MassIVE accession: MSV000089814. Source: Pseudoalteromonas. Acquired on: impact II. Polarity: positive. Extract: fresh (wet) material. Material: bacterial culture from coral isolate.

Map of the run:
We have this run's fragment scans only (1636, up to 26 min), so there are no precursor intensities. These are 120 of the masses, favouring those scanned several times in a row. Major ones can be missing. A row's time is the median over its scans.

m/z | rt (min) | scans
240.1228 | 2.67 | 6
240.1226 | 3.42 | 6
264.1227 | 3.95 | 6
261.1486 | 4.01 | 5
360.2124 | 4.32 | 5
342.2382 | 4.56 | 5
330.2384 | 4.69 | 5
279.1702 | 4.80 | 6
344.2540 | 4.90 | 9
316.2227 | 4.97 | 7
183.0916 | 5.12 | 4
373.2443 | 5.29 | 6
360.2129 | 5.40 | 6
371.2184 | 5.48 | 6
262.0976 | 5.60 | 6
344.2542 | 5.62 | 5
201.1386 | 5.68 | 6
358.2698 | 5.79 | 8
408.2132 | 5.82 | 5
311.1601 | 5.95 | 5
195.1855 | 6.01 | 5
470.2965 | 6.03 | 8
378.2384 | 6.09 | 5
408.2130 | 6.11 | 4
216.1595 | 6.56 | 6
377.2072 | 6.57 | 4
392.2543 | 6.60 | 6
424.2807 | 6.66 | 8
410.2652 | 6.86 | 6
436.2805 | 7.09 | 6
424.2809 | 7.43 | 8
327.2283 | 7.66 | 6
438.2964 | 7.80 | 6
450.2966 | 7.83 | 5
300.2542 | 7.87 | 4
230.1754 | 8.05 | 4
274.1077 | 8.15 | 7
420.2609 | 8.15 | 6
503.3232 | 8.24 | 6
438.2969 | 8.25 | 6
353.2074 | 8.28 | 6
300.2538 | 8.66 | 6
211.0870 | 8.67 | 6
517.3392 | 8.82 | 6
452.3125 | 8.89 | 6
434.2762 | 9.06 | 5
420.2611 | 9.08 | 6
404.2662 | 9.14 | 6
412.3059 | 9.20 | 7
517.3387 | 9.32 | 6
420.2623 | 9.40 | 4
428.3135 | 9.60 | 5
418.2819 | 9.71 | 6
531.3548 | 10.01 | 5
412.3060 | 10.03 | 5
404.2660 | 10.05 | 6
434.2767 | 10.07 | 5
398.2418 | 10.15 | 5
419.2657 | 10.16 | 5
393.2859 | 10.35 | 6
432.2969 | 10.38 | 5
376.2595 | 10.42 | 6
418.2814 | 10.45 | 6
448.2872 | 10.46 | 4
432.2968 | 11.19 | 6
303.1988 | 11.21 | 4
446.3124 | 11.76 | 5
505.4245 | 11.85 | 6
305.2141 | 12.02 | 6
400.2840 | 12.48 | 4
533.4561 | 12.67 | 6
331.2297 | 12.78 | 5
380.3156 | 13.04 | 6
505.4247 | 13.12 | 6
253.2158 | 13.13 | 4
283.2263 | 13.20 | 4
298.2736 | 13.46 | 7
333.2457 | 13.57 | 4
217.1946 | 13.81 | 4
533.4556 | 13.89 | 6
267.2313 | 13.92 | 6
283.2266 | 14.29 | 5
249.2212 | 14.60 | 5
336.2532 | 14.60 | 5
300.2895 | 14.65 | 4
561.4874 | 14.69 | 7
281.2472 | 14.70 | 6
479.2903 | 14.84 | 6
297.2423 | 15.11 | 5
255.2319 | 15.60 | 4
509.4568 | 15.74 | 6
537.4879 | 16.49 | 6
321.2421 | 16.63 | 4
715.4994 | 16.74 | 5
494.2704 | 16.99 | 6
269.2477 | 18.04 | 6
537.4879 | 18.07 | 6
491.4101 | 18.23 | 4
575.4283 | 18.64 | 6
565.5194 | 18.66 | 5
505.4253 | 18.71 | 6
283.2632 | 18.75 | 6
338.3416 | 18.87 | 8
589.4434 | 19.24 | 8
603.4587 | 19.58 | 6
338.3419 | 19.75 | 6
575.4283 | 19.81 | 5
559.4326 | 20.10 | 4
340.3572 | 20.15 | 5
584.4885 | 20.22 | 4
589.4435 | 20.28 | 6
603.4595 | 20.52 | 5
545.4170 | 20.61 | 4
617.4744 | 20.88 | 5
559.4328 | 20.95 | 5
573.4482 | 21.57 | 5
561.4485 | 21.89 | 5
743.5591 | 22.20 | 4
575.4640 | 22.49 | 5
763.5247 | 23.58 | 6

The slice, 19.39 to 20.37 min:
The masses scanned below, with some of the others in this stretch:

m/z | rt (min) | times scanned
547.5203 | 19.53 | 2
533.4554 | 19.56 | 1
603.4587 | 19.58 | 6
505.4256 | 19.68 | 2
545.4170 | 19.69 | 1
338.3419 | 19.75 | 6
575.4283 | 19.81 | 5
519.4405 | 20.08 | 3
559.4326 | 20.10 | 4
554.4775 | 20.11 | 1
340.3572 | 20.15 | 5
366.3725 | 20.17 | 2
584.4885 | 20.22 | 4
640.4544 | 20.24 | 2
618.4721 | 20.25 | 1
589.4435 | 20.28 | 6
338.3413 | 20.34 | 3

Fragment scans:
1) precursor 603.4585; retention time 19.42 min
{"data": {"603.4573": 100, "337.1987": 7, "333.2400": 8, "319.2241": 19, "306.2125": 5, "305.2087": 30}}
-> Best ion formula, uncertain: C35H64NaO6+.
Peaks:
- m/z 305.2087 C17H30NaO3+
- m/z 319.2241 C18H32NaO3+
- m/z 333.2400 C19H34NaO3+
- m/z 337.1987 C17H30NaO5+
- m/z 603.4573 C35H64NaO6+ precursor

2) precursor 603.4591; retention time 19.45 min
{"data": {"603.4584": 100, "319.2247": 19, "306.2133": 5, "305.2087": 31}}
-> Best ion formula, uncertain: C35H64NaO6+.
Peaks:
- m/z 305.2087 C17H30NaO3+
- m/z 319.2247 C18H32NaO3+
- m/z 603.4584 C35H64NaO6+ precursor

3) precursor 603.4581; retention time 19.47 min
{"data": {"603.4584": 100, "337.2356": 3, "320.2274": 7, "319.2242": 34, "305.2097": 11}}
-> Best ion formula, uncertain: C35H64NaO6+.
Peaks:
- m/z 319.2242 C18H32NaO3+
- m/z 603.4584 C35H64NaO6+ precursor

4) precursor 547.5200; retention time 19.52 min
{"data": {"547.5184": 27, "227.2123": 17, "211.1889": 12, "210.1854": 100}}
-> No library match. Tentative formulas, best first: C35H67N2O2+ 0.86. Assuming C35H67N2O2+: fragments: 227.2123 C13H27N2O+, 210.1854 C13H24NO+.

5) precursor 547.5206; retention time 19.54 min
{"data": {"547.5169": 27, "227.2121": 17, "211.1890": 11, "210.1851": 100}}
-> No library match. Tentative formulas, best first: C35H67N2O2+ 0.53. Assuming C35H67N2O2+: assigned ions: 227.2121 C13H27N2O+, 210.1851 C13H24NO+.

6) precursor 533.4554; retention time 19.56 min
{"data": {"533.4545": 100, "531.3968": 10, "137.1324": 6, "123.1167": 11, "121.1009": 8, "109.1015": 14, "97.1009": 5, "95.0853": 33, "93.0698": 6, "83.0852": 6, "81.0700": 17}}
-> Best ion formula, uncertain: C34H61O4+. (p = 0.61).
Peaks:
- m/z 81.0700 C6H9+
- m/z 83.0852 C6H11+
- m/z 93.0698 C7H9+
- m/z 95.0853 C7H11+
- m/z 97.1009 C7H13+
- m/z 109.1015 C8H13+
- m/z 121.1009 C9H13+
- m/z 123.1167 C9H15+
- m/z 137.1324 C10H17+
- m/z 533.4545 C34H61O4+ precursor

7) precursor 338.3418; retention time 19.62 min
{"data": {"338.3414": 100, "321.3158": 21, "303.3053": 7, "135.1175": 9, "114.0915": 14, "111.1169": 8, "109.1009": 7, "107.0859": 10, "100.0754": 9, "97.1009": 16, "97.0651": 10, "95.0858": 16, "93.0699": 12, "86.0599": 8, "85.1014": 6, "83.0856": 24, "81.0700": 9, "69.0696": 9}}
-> Likely formula C22H43NO ([M+H]+, ion C22H44NO+). (p = 0.93).
Peaks:
- m/z 69.0696 C5H9+
- m/z 81.0700 C6H9+
- m/z 83.0856 C6H11+
- m/z 85.1014 C6H13+
- m/z 86.0599 C4H8NO+
- m/z 93.0699 C7H9+
- m/z 95.0858 C7H11+
- m/z 97.0651 C6H9O+
- m/z 97.1009 C7H13+
- m/z 100.0754 C5H10NO+
- m/z 107.0859 C8H11+
- m/z 109.1009 C8H13+
- m/z 111.1169 C8H15+
- m/z 114.0915 C6H12NO+
- m/z 135.1175 C10H15+
- m/z 303.3053 C22H39+
- m/z 321.3158 C22H41O+
- m/z 338.3414 C22H44NO+ precursor

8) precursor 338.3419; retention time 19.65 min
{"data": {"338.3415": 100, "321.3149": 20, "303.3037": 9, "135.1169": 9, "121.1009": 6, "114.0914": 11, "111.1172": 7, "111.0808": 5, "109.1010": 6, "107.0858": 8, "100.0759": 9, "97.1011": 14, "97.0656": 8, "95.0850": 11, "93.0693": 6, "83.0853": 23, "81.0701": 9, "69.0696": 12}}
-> Tentative: FA 22:1 amide (C22H43NO, [M+H]+).
Peaks:
- m/z 69.0696 C5H9+
- m/z 81.0701 C6H9+
- m/z 83.0853 C6H11+
- m/z 93.0693 C7H9+
- m/z 95.0850 C7H11+
- m/z 97.0656 C6H9O+
- m/z 97.1011 C7H13+
- m/z 100.0759 C5H10NO+
- m/z 107.0858 C8H11+
- m/z 109.1010 C8H13+
- m/z 111.0808 C7H11O+
- m/z 111.1172 C8H15+
- m/z 114.0914 C6H12NO+
- m/z 121.1009 C9H13+
- m/z 135.1169 C10H15+
- m/z 303.3037 C22H39+
- m/z 321.3149 C22H41O+
- m/z 338.3415 C22H44NO+ precursor

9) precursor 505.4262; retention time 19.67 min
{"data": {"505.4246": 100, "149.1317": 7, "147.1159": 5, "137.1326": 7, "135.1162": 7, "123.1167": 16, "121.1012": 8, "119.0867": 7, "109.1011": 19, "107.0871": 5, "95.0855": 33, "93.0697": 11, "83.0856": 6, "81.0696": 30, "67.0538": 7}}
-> Ion formula C32H57O4+; adduct and structure open. (p = 0.99).
Peaks:
- m/z 67.0538 C5H7+
- m/z 81.0696 C6H9+
- m/z 83.0856 C6H11+
- m/z 93.0697 C7H9+
- m/z 95.0855 C7H11+
- m/z 109.1011 C8H13+
- m/z 121.1012 C9H13+
- m/z 123.1167 C9H15+
- m/z 135.1162 C10H15+
- m/z 137.1326 C10H17+
- m/z 147.1159 C11H15+
- m/z 149.1317 C11H17+
- m/z 505.4246 C32H57O4+ precursor

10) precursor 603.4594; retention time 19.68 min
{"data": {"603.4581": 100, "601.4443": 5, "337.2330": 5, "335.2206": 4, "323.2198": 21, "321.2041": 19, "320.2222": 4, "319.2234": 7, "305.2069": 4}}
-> Likely formula C35H64O6 ([M+Na]+, ion C35H64NaO6+). (p = 0.94).
Peaks:
- m/z 319.2234 C18H32NaO3+
- m/z 321.2041 C17H30NaO4+
- m/z 335.2206 C20H31O4+
- m/z 337.2330 C18H34NaO4+
- m/z 603.4581 C35H64NaO6+ precursor

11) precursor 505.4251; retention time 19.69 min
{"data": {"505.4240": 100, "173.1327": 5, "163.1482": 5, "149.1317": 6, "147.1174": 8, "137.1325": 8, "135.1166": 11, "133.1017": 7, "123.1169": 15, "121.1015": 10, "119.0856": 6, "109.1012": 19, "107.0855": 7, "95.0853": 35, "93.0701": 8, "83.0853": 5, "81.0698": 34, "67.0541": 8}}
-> Ion formula C32H57O4+; adduct and structure open. (p = 0.99).
Peaks:
- m/z 67.0541 C5H7+
- m/z 81.0698 C6H9+
- m/z 83.0853 C6H11+
- m/z 93.0701 C7H9+
- m/z 95.0853 C7H11+
- m/z 107.0855 C8H11+
- m/z 109.1012 C8H13+
- m/z 119.0856 C9H11+
- m/z 121.1015 C9H13+
- m/z 123.1169 C9H15+
- m/z 133.1017 C10H13+
- m/z 135.1166 C10H15+
- m/z 137.1325 C10H17+
- m/z 147.1174 C11H15+
- m/z 149.1317 C11H17+
- m/z 163.1482 C12H19+
- m/z 173.1327 C13H17+
- m/z 505.4240 C32H57O4+ precursor

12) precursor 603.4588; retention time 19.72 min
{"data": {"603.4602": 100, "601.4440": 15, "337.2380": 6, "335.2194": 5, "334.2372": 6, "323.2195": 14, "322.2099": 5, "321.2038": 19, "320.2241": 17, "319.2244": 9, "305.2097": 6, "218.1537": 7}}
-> Likely formula C35H64O6 ([M+Na]+, ion C35H64NaO6+). (p = 0.93).
Peaks:
- m/z 319.2244 C18H32NaO3+
- m/z 321.2038 C17H30NaO4+
- m/z 323.2195 C17H32NaO4+
- m/z 335.2194 C18H32NaO4+
- m/z 337.2380 C20H33O4+
- m/z 603.4602 C35H64NaO6+ precursor

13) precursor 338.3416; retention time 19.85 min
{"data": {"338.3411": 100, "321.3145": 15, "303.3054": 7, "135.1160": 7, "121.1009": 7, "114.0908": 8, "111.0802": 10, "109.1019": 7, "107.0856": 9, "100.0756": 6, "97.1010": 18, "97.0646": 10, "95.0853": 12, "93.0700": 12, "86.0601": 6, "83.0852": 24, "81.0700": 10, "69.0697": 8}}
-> Likely formula C22H43NO ([M+H]+, ion C22H44NO+). (p = 0.94). Class: Fatty Acyls.
Peaks:
- m/z 69.0697 C5H9+
- m/z 81.0700 C6H9+
- m/z 83.0852 C6H11+
- m/z 86.0601 C4H8NO+
- m/z 93.0700 C7H9+
- m/z 95.0853 C7H11+
- m/z 97.0646 C6H9O+
- m/z 97.1010 C7H13+
- m/z 100.0756 C5H10NO+
- m/z 107.0856 C8H11+
- m/z 109.1019 C8H13+
- m/z 111.0802 C7H11O+
- m/z 114.0908 C6H12NO+
- m/z 121.1009 C9H13+
- m/z 135.1160 C10H15+
- m/z 303.3054 C22H39+
- m/z 321.3145 C22H41O+
- m/z 338.3411 C22H44NO+ precursor

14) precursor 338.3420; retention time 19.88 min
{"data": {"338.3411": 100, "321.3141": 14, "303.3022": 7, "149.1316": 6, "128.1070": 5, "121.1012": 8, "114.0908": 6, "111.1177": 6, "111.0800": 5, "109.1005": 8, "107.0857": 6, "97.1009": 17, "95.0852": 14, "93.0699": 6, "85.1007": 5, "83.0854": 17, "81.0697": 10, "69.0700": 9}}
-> Likely formula C22H43NO ([M+H]+, ion C22H44NO+). (p = 0.95). Class: Fatty Acyls.
Peaks:
- m/z 69.0700 C5H9+
- m/z 81.0697 C6H9+
- m/z 83.0854 C6H11+
- m/z 85.1007 C6H13+
- m/z 93.0699 C7H9+
- m/z 95.0852 C7H11+
- m/z 97.1009 C7H13+
- m/z 107.0857 C8H11+
- m/z 109.1005 C8H13+
- m/z 111.0800 C7H11O+
- m/z 111.1177 C8H15+
- m/z 114.0908 C6H12NO+
- m/z 121.1012 C9H13+
- m/z 128.1070 C7H14NO+
- m/z 149.1316 C11H17+
- m/z 321.3141 C22H41O+
- m/z 338.3411 C22H44NO+ precursor

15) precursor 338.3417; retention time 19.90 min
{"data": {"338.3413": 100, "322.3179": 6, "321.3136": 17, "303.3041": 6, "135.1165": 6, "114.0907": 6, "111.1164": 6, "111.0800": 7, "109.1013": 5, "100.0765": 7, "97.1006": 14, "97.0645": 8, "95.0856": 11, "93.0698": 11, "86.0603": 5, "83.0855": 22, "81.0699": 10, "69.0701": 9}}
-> [M+H]+ of FA 22:1 amide, C22H43NO. (p = 0.93).
Peaks:
- m/z 69.0701 C5H9+
- m/z 81.0699 C6H9+
- m/z 83.0855 C6H11+
- m/z 86.0603 C4H8NO+
- m/z 93.0698 C7H9+
- m/z 95.0856 C7H11+
- m/z 97.0645 C6H9O+
- m/z 97.1006 C7H13+
- m/z 100.0765 C5H10NO+
- m/z 109.1013 C8H13+
- m/z 111.0800 C7H11O+
- m/z 111.1164 C8H15+
- m/z 114.0907 C6H12NO+
- m/z 135.1165 C10H15+
- m/z 303.3041 C22H39+
- m/z 321.3136 C22H41O+
- m/z 338.3413 C22H44NO+ precursor

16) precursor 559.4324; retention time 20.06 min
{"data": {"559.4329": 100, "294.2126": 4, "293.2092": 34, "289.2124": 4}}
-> Best ion formula, uncertain: C33H60NaO5+. (p = 0.69).
Peaks:
- m/z 289.2124 C17H30NaO2+
- m/z 293.2092 C16H30NaO3+
- m/z 559.4329 C33H60NaO5+ precursor

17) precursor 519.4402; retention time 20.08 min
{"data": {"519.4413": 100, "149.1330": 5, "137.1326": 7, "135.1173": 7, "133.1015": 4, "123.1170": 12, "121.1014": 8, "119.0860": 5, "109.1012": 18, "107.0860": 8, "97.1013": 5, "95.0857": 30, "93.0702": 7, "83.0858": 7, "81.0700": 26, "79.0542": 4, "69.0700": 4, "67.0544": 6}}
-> Precursor ion composition C33H59O4+; no structure assigned.
Peaks:
- m/z 67.0544 C5H7+
- m/z 69.0700 C5H9+
- m/z 79.0542 C6H7+
- m/z 81.0700 C6H9+
- m/z 83.0858 C6H11+
- m/z 93.0702 C7H9+
- m/z 95.0857 C7H11+
- m/z 97.1013 C7H13+
- m/z 107.0860 C8H11+
- m/z 109.1012 C8H13+
- m/z 119.0860 C9H11+
- m/z 121.1014 C9H13+
- m/z 123.1170 C9H15+
- m/z 133.1015 C10H13+
- m/z 135.1173 C10H15+
- m/z 137.1326 C10H17+
- m/z 149.1330 C11H17+
- m/z 519.4413 C33H59O4+ precursor

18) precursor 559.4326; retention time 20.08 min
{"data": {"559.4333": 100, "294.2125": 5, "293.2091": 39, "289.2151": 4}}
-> Best ion formula, uncertain: C33H60NaO5+. (p = 0.69).
Peaks:
- m/z 289.2151 C19H29O2+
- m/z 293.2091 C16H30NaO3+
- m/z 559.4333 C33H60NaO5+ precursor

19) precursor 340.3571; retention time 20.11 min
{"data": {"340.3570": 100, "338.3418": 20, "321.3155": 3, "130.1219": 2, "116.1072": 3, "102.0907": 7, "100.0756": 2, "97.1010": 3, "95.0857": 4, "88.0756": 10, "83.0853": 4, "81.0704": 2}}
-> Ion formula C22H46NO+; adduct and structure open. (p = 1.00).
Peaks:
- m/z 81.0704 C6H9+
- m/z 83.0853 C6H11+
- m/z 88.0756 C4H10NO+
- m/z 95.0857 C7H11+
- m/z 97.1010 C7H13+
- m/z 100.0756 C5H10NO+
- m/z 102.0907 C5H12NO+
- m/z 116.1072 C6H14NO+
- m/z 130.1219 C7H16NO+
- m/z 340.3570 C22H46NO+ precursor

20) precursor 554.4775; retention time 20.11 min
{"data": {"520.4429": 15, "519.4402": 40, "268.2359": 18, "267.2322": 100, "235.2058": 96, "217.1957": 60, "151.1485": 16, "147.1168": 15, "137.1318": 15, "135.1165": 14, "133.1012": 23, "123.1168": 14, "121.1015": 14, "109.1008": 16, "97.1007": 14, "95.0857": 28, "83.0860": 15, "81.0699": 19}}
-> Best ion formula, uncertain: C33H64NO5+. (p = 0.55).
Peaks:
- m/z 81.0699 C6H9+
- m/z 83.0860 C6H11+
- m/z 95.0857 C7H11+
- m/z 97.1007 C7H13+
- m/z 109.1008 C8H13+
- m/z 121.1015 C9H13+
- m/z 123.1168 C9H15+
- m/z 133.1012 C10H13+
- m/z 135.1165 C10H15+
- m/z 137.1318 C10H17+
- m/z 147.1168 C11H15+
- m/z 151.1485 C11H19+
- m/z 217.1957 C16H25+
- m/z 235.2058 C16H27O+
- m/z 267.2322 C17H31O2+
- m/z 519.4402 C33H59O4+

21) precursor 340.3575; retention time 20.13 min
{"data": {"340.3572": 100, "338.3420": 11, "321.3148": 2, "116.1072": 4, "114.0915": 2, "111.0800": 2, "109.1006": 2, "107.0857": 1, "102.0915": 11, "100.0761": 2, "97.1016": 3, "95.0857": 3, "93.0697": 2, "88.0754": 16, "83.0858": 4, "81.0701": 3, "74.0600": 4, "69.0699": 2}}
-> [M+H]+ of C22H45NO; probably Docosanamide, CCCCCCCCCCCCCCCCCCCCCC(N)=O or a near isomer. (p = 0.70).
Peaks:
- m/z 69.0699 C5H9+
- m/z 74.0600 C3H8NO+
- m/z 81.0701 C6H9+
- m/z 83.0858 C6H11+
- m/z 88.0754 C4H10NO+
- m/z 93.0697 C7H9+
- m/z 95.0857 C7H11+
- m/z 97.1016 C7H13+
- m/z 100.0761 C5H10NO+
- m/z 102.0915 C5H12NO+
- m/z 107.0857 C8H11+
- m/z 109.1006 C8H13+
- m/z 111.0800 C7H11O+
- m/z 114.0915 C6H12NO+
- m/z 116.1072 C6H14NO+
- m/z 340.3572 C22H46NO+ precursor

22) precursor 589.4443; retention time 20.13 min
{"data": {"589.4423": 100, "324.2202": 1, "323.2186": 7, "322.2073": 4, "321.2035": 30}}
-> Likely formula C34H62O6 ([M+Na]+, ion C34H62NaO6+). This ion alone may not settle the call. (p = 0.89).
Peaks:
- m/z 321.2035 C17H30NaO4+
- m/z 323.2186 C17H32NaO4+
- m/z 589.4423 C34H62NaO6+ precursor

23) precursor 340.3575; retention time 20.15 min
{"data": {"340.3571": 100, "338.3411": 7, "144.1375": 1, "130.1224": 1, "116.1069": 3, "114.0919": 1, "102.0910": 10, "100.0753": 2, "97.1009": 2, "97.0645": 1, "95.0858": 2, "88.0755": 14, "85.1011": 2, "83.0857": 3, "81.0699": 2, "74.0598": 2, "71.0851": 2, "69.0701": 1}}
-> [M+H]+ of C22H45NO; probably Docosanamide, CCCCCCCCCCCCCCCCCCCCCC(N)=O or a near isomer. (p = 0.70).
Peaks:
- m/z 69.0701 C5H9+
- m/z 71.0851 C5H11+
- m/z 74.0598 C3H8NO+
- m/z 81.0699 C6H9+
- m/z 83.0857 C6H11+
- m/z 85.1011 C6H13+
- m/z 88.0755 C4H10NO+
- m/z 95.0858 C7H11+
- m/z 97.0645 C6H9O+
- m/z 97.1009 C7H13+
- m/z 100.0753 C5H10NO+
- m/z 102.0910 C5H12NO+
- m/z 114.0919 C6H12NO+
- m/z 116.1069 C6H14NO+
- m/z 130.1224 C7H16NO+
- m/z 144.1375 C8H18NO+
- m/z 340.3571 C22H46NO+ precursor

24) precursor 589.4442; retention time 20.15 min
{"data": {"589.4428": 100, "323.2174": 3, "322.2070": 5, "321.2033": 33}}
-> Likely formula C34H62O6 ([M+Na]+, ion C34H62NaO6+). This ion alone may not settle the call. (p = 0.89).
Peaks:
- m/z 321.2033 C17H30NaO4+
- m/z 589.4428 C34H62NaO6+ precursor

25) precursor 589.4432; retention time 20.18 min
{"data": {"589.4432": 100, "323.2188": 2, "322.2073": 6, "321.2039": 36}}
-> Likely formula C34H62O6 ([M+Na]+, ion C34H62NaO6+). This ion alone may not settle the call. (p = 0.89).
Peaks:
- m/z 321.2039 C17H30NaO4+
- m/z 323.2188 C17H32NaO4+
- m/z 589.4432 C34H62NaO6+ precursor

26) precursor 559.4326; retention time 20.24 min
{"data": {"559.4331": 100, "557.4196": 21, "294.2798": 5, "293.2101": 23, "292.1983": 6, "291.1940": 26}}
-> Likely formula C33H60O5 ([M+Na]+, ion C33H60NaO5+). (p = 0.73).
Peaks:
- m/z 293.2101 C18H29O3+
- m/z 559.4331 C33H60NaO5+ precursor

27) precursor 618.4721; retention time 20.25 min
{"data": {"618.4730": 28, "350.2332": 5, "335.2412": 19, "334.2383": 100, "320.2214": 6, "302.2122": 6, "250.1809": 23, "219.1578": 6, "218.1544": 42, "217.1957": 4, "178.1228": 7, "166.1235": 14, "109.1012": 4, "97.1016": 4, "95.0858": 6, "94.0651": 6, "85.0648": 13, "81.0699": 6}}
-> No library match. Tentative formulas, best first: C37H64NO6+ 0.79. Assuming C37H64NO6+: peaks explained: 350.2332 C20H32NO4+, 334.2383 C20H32NO3+, 320.2214 C19H30NO3+, 302.2122 C19H28NO2+, 250.1809 C15H24NO2+, 218.1544 C14H20NO+, 217.1957 C16H25+, 178.1228 C11H16NO+, 109.1012 C8H13+, 97.1016 C7H13+, 95.0858 C7H11+, 85.0648 C5H9O+, 81.0699 C6H9+.

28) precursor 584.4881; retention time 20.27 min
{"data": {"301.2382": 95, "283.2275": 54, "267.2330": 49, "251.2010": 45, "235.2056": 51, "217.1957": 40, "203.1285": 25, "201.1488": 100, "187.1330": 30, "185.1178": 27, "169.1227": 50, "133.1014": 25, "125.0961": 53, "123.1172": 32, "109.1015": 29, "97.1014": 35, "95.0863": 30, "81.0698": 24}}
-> Appears at about the same time as scan 22, and the two masses fit one molecule, C34H62O6, as [M+Na]+ there and [M+NH4]+ here. So this ion is probably C34H66NO6+.
Peaks:
- m/z 81.0698 C6H9+
- m/z 95.0863 C7H11+
- m/z 97.1014 C7H13+
- m/z 109.1015 C8H13+
- m/z 123.1172 C9H15+
- m/z 125.0961 C8H13O+
- m/z 133.1014 C10H13+
- m/z 169.1227 C10H17O2+
- m/z 185.1178 C10H17O3+
- m/z 187.1330 C10H19O3+
- m/z 201.1488 C11H21O3+
- m/z 203.1285 C10H19O4+
- m/z 217.1957 C16H25+
- m/z 235.2056 C16H27O+
- m/z 251.2010 C16H27O2+
- m/z 283.2275 C17H31O3+
- m/z 301.2382 C17H33O4+

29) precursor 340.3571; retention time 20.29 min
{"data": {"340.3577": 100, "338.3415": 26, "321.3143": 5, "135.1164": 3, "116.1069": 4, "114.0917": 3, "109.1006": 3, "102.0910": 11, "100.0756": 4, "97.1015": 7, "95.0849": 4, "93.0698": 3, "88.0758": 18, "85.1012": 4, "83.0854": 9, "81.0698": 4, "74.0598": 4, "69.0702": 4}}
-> Ion formula C22H46NO+; adduct and structure open. (p = 1.00).
Peaks:
- m/z 69.0702 C5H9+
- m/z 74.0598 C3H8NO+
- m/z 81.0698 C6H9+
- m/z 83.0854 C6H11+
- m/z 85.1012 C6H13+
- m/z 88.0758 C4H10NO+
- m/z 93.0698 C7H9+
- m/z 95.0849 C7H11+
- m/z 97.1015 C7H13+
- m/z 100.0756 C5H10NO+
- m/z 102.0910 C5H12NO+
- m/z 109.1006 C8H13+
- m/z 114.0917 C6H12NO+
- m/z 116.1069 C6H14NO+
- m/z 135.1164 C10H15+
- m/z 340.3577 C22H46NO+ precursor

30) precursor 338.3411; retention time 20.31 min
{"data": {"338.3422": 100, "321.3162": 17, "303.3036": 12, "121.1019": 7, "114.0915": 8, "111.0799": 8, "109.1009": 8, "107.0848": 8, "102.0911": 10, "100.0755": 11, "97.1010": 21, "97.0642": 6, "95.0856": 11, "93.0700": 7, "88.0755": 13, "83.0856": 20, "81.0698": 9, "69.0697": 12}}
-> Level 3: C22H43NO | [M+H]+ | FA 22:1 amide or isomer.
Peaks:
- m/z 69.0697 C5H9+
- m/z 81.0698 C6H9+
- m/z 83.0856 C6H11+
- m/z 93.0700 C7H9+
- m/z 95.0856 C7H11+
- m/z 97.1010 C7H13+
- m/z 100.0755 C5H10NO+
- m/z 107.0848 C8H11+
- m/z 109.1009 C8H13+
- m/z 114.0915 C6H12NO+
- m/z 121.1019 C9H13+
- m/z 303.3036 C22H39+
- m/z 321.3162 C22H41O+
- m/z 338.3422 C22H44NO+ precursor

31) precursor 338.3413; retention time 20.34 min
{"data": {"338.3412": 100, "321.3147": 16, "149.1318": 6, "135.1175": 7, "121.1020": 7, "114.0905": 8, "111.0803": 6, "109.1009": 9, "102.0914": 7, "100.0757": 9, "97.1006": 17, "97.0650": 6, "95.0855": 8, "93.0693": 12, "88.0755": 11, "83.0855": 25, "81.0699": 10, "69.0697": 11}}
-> Tentatively the lipid FA 22:1 amide (C22H43NO, [M+H]+). (p = 0.53).
Peaks:
- m/z 69.0697 C5H9+
- m/z 81.0699 C6H9+
- m/z 83.0855 C6H11+
- m/z 88.0755 C4H10NO+
- m/z 93.0693 C7H9+
- m/z 95.0855 C7H11+
- m/z 97.0650 C6H9O+
- m/z 97.1006 C7H13+
- m/z 100.0757 C5H10NO+
- m/z 102.0914 C5H12NO+
- m/z 109.1009 C8H13+
- m/z 111.0803 C7H11O+
- m/z 114.0905 C6H12NO+
- m/z 121.1020 C9H13+
- m/z 135.1175 C10H15+
- m/z 149.1318 C11H17+
- m/z 321.3147 C22H41O+
- m/z 338.3412 C22H44NO+ precursor

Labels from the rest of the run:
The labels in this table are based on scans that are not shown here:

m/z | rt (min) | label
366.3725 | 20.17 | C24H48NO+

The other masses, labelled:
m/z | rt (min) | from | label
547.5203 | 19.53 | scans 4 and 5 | unassigned
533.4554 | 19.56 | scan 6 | tentatively C34H61O4+
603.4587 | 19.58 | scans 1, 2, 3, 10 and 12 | probably C35H64O6 [M+Na]+
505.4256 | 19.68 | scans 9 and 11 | C32H57O4+
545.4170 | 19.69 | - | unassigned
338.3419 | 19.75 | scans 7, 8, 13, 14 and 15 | FA 22:1 amide, C22H43NO [M+H]+, usually a lab contaminant
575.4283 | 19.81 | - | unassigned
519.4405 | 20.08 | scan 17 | C33H59O4+
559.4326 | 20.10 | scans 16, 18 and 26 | probably C33H60O5 [M+Na]+
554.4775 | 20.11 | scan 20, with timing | probably [M+NH4]+ of the molecule that gives 559.4326 (C33H60O5)
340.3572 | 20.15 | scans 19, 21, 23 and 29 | likely Docosanamide or an isomer, C22H45NO [M+H]+, usually a lab contaminant
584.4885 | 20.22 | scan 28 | probably C34H62O6 [M+NH4]+
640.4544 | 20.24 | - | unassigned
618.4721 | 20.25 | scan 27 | unassigned
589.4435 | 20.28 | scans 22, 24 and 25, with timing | probably [M+Na]+ of the molecule that gives 584.4885 (C34H62O6)
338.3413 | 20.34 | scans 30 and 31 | tentatively FA 22:1 amide or an isomer, C22H43NO [M+H]+, usually a lab contaminant

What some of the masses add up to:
- At 20.10 min, 2 masses probably come from one molecule, C33H60O5: 559.4326 [M+Na]+ and 554.4775 [M+NH4]+.
- At 20.22 min, 2 masses probably come from one molecule, C34H62O6: 584.4885 [M+NH4]+ and 589.4435 [M+Na]+.